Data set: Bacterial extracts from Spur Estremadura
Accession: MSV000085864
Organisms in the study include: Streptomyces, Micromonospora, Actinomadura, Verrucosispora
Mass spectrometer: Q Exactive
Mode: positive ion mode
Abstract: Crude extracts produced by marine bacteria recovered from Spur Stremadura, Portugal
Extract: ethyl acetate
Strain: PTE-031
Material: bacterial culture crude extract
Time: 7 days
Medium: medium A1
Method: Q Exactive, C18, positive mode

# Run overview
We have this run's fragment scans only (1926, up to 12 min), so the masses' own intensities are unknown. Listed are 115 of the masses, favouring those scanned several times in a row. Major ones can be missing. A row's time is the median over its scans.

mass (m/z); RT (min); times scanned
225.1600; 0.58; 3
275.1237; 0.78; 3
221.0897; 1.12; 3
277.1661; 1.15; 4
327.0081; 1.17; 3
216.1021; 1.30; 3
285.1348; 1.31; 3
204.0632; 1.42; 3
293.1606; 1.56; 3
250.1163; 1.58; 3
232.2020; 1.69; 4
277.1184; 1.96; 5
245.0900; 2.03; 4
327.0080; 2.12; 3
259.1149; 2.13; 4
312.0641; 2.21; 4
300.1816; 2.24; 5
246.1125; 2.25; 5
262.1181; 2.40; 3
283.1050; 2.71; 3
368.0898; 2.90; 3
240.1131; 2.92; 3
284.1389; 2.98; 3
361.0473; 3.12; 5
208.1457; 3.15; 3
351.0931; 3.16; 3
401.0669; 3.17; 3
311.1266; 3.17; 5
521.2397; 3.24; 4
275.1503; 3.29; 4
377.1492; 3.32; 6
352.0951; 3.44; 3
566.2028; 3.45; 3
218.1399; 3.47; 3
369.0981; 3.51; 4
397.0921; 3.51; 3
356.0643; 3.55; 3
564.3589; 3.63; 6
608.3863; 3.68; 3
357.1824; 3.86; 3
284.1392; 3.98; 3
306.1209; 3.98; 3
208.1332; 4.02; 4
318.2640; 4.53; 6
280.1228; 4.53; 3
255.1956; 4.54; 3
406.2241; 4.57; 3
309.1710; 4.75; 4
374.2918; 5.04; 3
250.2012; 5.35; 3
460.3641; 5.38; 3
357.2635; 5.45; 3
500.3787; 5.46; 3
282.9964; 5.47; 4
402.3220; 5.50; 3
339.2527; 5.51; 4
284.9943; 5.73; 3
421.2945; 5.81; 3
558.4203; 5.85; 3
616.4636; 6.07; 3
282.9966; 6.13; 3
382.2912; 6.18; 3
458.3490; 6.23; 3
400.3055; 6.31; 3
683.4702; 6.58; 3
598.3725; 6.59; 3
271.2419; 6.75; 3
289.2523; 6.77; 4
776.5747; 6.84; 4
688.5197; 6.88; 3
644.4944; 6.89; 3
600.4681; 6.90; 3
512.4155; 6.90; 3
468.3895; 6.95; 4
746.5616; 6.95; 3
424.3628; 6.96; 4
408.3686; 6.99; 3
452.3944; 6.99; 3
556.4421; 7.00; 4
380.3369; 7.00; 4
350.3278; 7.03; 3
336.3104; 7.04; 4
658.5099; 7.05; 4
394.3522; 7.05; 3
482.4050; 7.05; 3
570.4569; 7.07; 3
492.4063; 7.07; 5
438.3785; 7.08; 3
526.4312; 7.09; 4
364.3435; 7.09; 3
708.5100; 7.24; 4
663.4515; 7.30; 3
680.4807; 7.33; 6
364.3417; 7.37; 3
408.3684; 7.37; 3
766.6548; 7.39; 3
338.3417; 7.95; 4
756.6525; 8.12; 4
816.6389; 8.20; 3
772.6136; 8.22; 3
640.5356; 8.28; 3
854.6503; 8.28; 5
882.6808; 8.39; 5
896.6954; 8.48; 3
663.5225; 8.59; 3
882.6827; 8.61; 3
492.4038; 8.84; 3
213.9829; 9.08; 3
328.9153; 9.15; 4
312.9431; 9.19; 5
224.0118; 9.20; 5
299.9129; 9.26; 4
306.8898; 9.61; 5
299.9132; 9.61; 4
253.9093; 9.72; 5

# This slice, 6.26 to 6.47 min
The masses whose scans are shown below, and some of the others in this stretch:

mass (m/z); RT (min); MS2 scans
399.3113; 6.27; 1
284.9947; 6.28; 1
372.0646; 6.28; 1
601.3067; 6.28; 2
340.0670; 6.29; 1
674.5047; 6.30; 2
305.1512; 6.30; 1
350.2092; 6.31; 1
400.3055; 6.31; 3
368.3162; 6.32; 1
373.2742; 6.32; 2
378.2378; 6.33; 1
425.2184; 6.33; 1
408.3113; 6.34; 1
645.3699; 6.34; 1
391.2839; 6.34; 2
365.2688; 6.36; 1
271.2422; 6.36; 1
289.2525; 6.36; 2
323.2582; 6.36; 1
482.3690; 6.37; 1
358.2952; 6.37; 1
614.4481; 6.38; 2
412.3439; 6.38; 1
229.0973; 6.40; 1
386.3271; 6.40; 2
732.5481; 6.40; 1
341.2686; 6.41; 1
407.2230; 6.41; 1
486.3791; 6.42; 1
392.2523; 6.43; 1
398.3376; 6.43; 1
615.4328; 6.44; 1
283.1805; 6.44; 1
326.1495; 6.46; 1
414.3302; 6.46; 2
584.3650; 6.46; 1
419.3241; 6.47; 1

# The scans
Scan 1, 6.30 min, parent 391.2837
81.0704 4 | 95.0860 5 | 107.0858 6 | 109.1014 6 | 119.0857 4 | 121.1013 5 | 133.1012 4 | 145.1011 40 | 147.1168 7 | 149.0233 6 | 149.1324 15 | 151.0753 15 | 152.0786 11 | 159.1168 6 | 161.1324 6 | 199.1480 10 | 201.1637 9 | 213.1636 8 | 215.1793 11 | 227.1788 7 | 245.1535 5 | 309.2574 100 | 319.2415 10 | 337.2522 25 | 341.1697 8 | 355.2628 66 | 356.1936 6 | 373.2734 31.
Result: C24H38O4, seen as [M+H]+. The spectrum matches 12-Ketolithocholic acid, C12CCC3C(CC(=O)C4(C)C(C(C)CCC(=O)O)CCC34)C1(C)CCC(O)C2 (MSI level 2). Regioisomers cannot be ruled out by MS2. Compound class: Steroids and steroid derivatives.

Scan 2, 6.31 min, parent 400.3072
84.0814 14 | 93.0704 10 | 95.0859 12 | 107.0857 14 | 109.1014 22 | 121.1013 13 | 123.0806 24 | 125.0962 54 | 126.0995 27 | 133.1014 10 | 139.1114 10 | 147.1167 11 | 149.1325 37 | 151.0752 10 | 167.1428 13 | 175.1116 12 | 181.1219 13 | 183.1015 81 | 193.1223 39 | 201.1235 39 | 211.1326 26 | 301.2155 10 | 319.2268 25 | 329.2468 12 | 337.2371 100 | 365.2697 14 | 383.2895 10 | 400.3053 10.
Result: Mass differences fit H2O + NH3 to 365.2697. By mass alone: 149.1325 C11H17+, 121.1013 C9H13+, 109.1014 C8H13+, 107.0857 C8H11+, 84.0814 C5H10N+. Ranked ion formulas (unconfirmed): C22H42NO5+ 0.36. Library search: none.

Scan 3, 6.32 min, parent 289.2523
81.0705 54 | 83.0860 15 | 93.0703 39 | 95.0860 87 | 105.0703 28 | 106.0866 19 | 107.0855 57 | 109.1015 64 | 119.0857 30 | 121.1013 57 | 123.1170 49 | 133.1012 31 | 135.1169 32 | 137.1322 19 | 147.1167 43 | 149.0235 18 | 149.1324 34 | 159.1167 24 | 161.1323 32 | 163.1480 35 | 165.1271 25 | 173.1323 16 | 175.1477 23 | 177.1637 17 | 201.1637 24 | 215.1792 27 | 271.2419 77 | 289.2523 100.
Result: Tentative composition C20H33O+. Estimated probability 0.80.

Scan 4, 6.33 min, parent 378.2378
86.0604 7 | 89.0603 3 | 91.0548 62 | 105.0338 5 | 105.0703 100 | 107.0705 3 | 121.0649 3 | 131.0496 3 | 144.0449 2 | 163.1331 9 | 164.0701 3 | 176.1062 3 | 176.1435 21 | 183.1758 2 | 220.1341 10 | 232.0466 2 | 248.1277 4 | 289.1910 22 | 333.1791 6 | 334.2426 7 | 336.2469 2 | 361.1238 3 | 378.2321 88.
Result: By mass alone: 163.1331 C8H19O3+, 105.0703 C8H9+, 91.0548 C7H7+, 86.0604 C4H8NO+. Ranked ion formulas (unconfirmed): C20H32N3O4+ 0.20. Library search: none.

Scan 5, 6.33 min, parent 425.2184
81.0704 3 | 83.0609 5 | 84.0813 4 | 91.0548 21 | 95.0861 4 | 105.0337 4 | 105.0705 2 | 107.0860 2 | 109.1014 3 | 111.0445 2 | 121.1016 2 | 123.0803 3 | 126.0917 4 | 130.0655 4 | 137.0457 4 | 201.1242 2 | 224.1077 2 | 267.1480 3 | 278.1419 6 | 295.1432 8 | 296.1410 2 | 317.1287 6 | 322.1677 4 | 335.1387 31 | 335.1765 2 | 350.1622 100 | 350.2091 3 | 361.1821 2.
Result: By mass alone: 91.0548 C7H7+. Ranked ion formulas (unconfirmed): C23H29N4O4+ 0.26. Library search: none.

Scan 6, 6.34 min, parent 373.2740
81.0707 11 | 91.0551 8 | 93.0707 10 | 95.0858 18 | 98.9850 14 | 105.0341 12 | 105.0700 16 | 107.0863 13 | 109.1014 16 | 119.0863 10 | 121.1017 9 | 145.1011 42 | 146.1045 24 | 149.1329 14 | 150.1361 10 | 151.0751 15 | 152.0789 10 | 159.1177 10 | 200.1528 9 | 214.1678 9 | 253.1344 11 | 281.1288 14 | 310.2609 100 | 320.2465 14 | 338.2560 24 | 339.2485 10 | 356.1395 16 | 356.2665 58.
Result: Elutes with scan 1, and the two masses fit one molecule, C24H38O4, as [M+H]+ there and [M+H-H2O]+ here. So this ion is probably C24H37O3+.

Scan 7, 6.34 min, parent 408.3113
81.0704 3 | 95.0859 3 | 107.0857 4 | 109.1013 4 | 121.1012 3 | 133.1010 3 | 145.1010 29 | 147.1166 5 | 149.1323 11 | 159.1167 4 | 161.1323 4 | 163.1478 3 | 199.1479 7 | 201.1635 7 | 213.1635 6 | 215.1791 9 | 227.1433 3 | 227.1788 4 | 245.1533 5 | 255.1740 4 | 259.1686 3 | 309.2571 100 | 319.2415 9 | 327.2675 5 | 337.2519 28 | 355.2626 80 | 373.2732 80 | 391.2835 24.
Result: Appears at about the same time as scan 1, and the two masses fit one molecule, C24H38O4, as [M+H]+ there and [M+NH4]+ here. C24H38O4, [M+NH4]+: 12-Ketolithocholic acid or an isomer (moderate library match). CC(CCC(=O)O)C1CCC2C3CCC4CC(O)CCC4(C)C3CC(=O)C12C. Class: Steroids and steroid derivatives.

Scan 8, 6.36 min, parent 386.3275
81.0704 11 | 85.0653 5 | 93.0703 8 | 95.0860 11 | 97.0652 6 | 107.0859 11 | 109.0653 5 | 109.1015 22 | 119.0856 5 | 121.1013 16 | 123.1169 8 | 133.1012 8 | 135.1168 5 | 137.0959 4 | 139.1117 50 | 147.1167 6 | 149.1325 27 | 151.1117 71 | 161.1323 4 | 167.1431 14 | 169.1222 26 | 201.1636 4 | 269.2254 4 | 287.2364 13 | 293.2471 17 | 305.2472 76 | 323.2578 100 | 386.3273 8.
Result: Tentative composition C22H44NO4+. Estimated probability 0.56.

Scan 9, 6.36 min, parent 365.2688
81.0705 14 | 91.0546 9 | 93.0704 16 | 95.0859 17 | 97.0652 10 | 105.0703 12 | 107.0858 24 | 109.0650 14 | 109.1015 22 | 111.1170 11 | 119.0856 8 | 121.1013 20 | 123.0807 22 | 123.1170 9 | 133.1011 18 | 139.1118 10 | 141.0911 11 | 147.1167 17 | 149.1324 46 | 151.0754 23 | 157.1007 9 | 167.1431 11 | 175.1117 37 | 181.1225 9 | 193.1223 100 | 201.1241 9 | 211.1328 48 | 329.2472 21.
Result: The ion is C22H37O4+. Estimated probability 1.00.

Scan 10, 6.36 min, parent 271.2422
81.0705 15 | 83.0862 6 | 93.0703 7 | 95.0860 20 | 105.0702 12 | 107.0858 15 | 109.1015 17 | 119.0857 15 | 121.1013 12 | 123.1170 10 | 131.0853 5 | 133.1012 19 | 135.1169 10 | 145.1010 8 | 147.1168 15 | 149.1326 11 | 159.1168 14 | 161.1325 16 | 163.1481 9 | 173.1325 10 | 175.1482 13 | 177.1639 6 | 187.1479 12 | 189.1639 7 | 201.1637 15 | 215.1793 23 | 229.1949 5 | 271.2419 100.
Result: The ion is C20H31+. Estimated probability 1.00.

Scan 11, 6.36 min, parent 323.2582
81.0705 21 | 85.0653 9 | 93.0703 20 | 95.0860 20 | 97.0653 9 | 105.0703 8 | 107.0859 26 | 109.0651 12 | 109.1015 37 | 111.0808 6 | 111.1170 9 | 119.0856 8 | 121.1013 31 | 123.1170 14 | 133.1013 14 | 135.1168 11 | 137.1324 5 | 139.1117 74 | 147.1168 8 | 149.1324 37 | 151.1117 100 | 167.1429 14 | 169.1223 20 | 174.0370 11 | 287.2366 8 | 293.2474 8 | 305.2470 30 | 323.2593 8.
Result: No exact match. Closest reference: FA 18:2;O ([M+H]+ 297.2424), shifted by +26.0157 (+C2H2). Formula C20H34O3, [M+H]+. The scaffold is a hypothesis.

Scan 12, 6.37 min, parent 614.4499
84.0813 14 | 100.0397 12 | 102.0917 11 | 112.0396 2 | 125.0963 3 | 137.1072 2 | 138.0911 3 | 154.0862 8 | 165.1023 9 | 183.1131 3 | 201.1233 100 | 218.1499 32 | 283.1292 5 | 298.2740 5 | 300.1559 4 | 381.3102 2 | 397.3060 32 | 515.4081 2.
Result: By mass alone: 102.0917 C5H12NO+, 100.0397 C4H6NO2+, 84.0813 C5H10N+. Formula: undetermined. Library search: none.

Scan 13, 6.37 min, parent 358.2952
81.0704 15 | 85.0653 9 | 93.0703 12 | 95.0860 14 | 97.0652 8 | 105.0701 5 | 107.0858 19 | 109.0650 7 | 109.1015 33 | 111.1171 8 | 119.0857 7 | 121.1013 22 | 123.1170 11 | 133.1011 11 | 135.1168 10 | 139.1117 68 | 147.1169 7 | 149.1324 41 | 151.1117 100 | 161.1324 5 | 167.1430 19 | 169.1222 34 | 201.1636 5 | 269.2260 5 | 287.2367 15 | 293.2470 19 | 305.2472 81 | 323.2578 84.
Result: Likely formula C20H36O4 ([M+NH4]+, ion C20H40NO4+). Estimated probability 0.92.

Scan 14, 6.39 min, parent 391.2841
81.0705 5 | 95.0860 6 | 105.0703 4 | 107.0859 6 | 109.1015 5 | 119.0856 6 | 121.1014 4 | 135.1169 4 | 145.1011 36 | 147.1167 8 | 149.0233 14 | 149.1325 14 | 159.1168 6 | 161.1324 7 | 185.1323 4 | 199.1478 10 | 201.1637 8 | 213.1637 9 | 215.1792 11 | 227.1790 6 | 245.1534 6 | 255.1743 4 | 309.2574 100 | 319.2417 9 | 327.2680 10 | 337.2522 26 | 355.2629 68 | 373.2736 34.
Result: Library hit: 12-Ketolithocholic acid; C24H38O4; [M+H]+; CC(CCC(=O)O)C1CCC2C3CCC4CC(O)CCC4(C)C3CC(=O)C12C. Regioisomers cannot be ruled out by MS2. Class: Lipids and lipid-like molecules > Steroids and steroid derivatives.

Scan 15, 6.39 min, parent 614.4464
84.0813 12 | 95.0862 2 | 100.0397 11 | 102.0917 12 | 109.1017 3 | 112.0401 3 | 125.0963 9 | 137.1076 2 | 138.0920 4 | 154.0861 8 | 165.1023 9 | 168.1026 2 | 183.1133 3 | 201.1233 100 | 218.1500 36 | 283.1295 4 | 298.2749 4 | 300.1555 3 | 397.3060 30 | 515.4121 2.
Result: By mass alone: 102.0917 C5H12NO+, 100.0397 C4H6NO2+, 84.0813 C5H10N+. Formula: undetermined. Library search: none.

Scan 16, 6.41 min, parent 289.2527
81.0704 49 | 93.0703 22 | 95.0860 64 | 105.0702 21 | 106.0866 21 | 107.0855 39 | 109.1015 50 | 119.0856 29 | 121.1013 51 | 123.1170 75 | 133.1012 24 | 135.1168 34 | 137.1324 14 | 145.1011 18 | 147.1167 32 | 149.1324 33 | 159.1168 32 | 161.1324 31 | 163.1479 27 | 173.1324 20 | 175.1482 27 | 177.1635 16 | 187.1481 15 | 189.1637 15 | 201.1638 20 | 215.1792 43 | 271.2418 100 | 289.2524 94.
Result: The ion is C20H33O+. Estimated probability 1.00.

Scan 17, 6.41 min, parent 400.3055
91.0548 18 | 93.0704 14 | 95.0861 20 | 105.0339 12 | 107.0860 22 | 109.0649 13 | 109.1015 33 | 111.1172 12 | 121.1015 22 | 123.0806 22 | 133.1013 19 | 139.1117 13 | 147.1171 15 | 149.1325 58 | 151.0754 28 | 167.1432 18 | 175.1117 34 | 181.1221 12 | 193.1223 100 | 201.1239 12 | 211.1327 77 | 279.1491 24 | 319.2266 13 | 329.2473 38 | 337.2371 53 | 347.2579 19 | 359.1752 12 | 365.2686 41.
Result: Mass differences fit H2O + NH3 to 365.2686. By mass alone: 149.1325 C11H17+, 121.1015 C9H13+, 109.1015 C8H13+, 107.0860 C8H11+, 95.0861 C7H11+. Ranked ion formulas (unconfirmed): C22H42NO5+ 0.76. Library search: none.

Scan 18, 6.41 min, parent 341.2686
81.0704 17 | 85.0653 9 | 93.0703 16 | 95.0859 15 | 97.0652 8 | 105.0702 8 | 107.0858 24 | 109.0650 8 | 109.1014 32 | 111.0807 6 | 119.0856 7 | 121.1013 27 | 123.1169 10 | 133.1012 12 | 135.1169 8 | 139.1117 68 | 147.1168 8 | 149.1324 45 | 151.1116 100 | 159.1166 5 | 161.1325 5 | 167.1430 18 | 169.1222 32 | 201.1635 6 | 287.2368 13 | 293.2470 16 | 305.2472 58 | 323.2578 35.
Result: Elutes with scan 13, and together they fit one molecule, C20H36O4, as [M+NH4]+ there and [M+H]+ here. The ion is then C20H37O4+.

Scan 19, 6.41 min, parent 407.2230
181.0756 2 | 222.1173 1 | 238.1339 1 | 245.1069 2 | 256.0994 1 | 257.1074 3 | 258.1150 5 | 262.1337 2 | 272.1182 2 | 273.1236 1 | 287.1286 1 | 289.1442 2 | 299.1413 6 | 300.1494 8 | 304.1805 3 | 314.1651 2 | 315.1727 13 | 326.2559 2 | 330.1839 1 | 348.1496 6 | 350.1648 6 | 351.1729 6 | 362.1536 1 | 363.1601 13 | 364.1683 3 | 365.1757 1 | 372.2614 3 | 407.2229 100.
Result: Mass differences fit C3H9N to 348.1496. Tentative composition C27H27N4+. Estimated probability 0.61.

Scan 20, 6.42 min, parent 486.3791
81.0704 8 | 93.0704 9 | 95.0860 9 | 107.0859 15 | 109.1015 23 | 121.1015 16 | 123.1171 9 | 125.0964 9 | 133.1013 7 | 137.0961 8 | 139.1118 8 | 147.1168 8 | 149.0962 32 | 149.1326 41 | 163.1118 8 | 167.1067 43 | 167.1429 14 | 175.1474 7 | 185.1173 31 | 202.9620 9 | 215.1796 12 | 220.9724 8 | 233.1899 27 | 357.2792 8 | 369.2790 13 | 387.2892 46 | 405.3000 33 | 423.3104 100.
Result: By mass alone: 149.1326 C11H17+, 121.1015 C9H13+, 109.1015 C8H13+, 107.0859 C8H11+, 95.0860 C7H11+. Ranked ion formulas (unconfirmed): C27H52NO6+ 0.81. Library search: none.

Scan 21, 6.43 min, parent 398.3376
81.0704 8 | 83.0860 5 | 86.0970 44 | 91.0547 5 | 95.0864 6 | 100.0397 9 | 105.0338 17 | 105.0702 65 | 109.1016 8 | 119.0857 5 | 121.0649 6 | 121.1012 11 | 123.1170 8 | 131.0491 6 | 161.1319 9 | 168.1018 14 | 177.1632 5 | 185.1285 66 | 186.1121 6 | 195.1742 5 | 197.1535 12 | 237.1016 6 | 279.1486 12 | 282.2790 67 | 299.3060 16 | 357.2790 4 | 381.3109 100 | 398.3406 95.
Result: Tentative composition C22H44N3O3+. Estimated probability 0.83.

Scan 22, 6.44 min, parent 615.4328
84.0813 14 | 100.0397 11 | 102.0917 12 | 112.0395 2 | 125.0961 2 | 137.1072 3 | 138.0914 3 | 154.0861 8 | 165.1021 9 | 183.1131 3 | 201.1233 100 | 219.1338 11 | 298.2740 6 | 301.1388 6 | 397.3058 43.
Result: Tentatively CC(C)CCCCCCCCCC(=O)N(O)CCCCCNC(=O)CCC(=O)N(O)CCCCCNC(=O)CCC(=O)O or a related isomer (C31H58N4O8, [M+H]+). Estimated probability 0.61. Likely class: Fatty Acyls.
Possible structures for C31H58N4O8 [M+H]+ (probability):
CC(C)CCCCCCCCCC(=O)N(O)CCCCCNC(=O)CCC(=O)N(O)CCCCCNC(=O)CCC(=O)O, p=0.16
CCCCCCCCCCCCC(=O)N(O)CCCCCNC(=O)CCC(=O)N(O)CCCCCNC(=O)CCC(=O)O (in silico), p=0.04
none of these, p=0.80

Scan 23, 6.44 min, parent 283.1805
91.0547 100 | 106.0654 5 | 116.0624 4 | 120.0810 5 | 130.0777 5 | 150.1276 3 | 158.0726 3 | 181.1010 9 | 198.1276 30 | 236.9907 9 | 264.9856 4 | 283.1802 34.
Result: Likely formula C18H22N2O ([M+H]+, ion C18H23N2O+). Estimated probability 0.99. Likely class: Benzene and substituted derivatives.

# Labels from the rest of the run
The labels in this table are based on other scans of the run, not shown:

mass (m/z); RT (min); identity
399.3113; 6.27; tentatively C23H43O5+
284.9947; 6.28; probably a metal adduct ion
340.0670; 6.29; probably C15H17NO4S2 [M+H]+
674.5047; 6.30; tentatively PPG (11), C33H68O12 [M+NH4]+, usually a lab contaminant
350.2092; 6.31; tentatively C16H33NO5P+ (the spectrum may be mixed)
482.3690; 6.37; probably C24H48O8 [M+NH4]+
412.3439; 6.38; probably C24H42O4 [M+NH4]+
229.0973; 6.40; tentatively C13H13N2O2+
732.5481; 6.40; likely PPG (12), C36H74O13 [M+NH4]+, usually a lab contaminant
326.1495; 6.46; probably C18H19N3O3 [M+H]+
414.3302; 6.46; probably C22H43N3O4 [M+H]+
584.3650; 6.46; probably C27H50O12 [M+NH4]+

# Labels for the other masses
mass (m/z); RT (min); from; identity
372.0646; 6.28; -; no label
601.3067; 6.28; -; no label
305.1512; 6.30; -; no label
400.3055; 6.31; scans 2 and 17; no label
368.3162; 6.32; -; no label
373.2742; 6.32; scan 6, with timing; probably [M+H-H2O]+ of the molecule that gives 391.2839 (putatively 12-Ketolithocholic acid)
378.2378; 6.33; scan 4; no label
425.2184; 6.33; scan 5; no label
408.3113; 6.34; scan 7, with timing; probably [M+NH4]+ of the molecule that gives 391.2839 (putatively 12-Ketolithocholic acid)
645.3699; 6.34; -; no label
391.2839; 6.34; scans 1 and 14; putatively 12-Ketolithocholic acid, C24H38O4 [M+H]+
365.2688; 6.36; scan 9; C22H37O4+
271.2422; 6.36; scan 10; C20H31+
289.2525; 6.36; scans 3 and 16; tentatively C20H33O+
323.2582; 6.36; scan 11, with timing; probably [M+H-H2O]+ of the molecule that gives 341.2686 (C20H36O4)
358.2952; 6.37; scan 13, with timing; probably [M+NH4]+ of the molecule that gives 341.2686 (C20H36O4)
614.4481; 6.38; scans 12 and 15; no label
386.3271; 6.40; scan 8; tentatively C22H44NO4+
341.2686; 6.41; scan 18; probably C20H36O4 [M+H]+
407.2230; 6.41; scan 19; tentatively C27H27N4+
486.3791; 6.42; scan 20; no label
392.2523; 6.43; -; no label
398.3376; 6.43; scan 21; tentatively C22H44N3O3+
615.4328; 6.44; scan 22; tentatively CC(C)CCCCCCCCCC(=O)N(O)CCCCCNC(=O)CCC(=O)N(O)CCCCCNC(=O)CCC(=O)O or an isomer, C31H58N4O8 [M+H]+
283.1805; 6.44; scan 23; probably C18H22N2O [M+H]+
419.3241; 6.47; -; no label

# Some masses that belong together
- At 6.34 min, 3 masses probably come from one molecule, putatively 12-Ketolithocholic acid (C24H38O4): 391.2839 [M+H]+, 408.3113 [M+NH4]+ and 373.2742 [M+H-H2O]+.
- At 6.41 min, 3 masses probably come from one molecule, C20H36O4: 341.2686 [M+H]+, 358.2952 [M+NH4]+ and 323.2582 [M+H-H2O]+.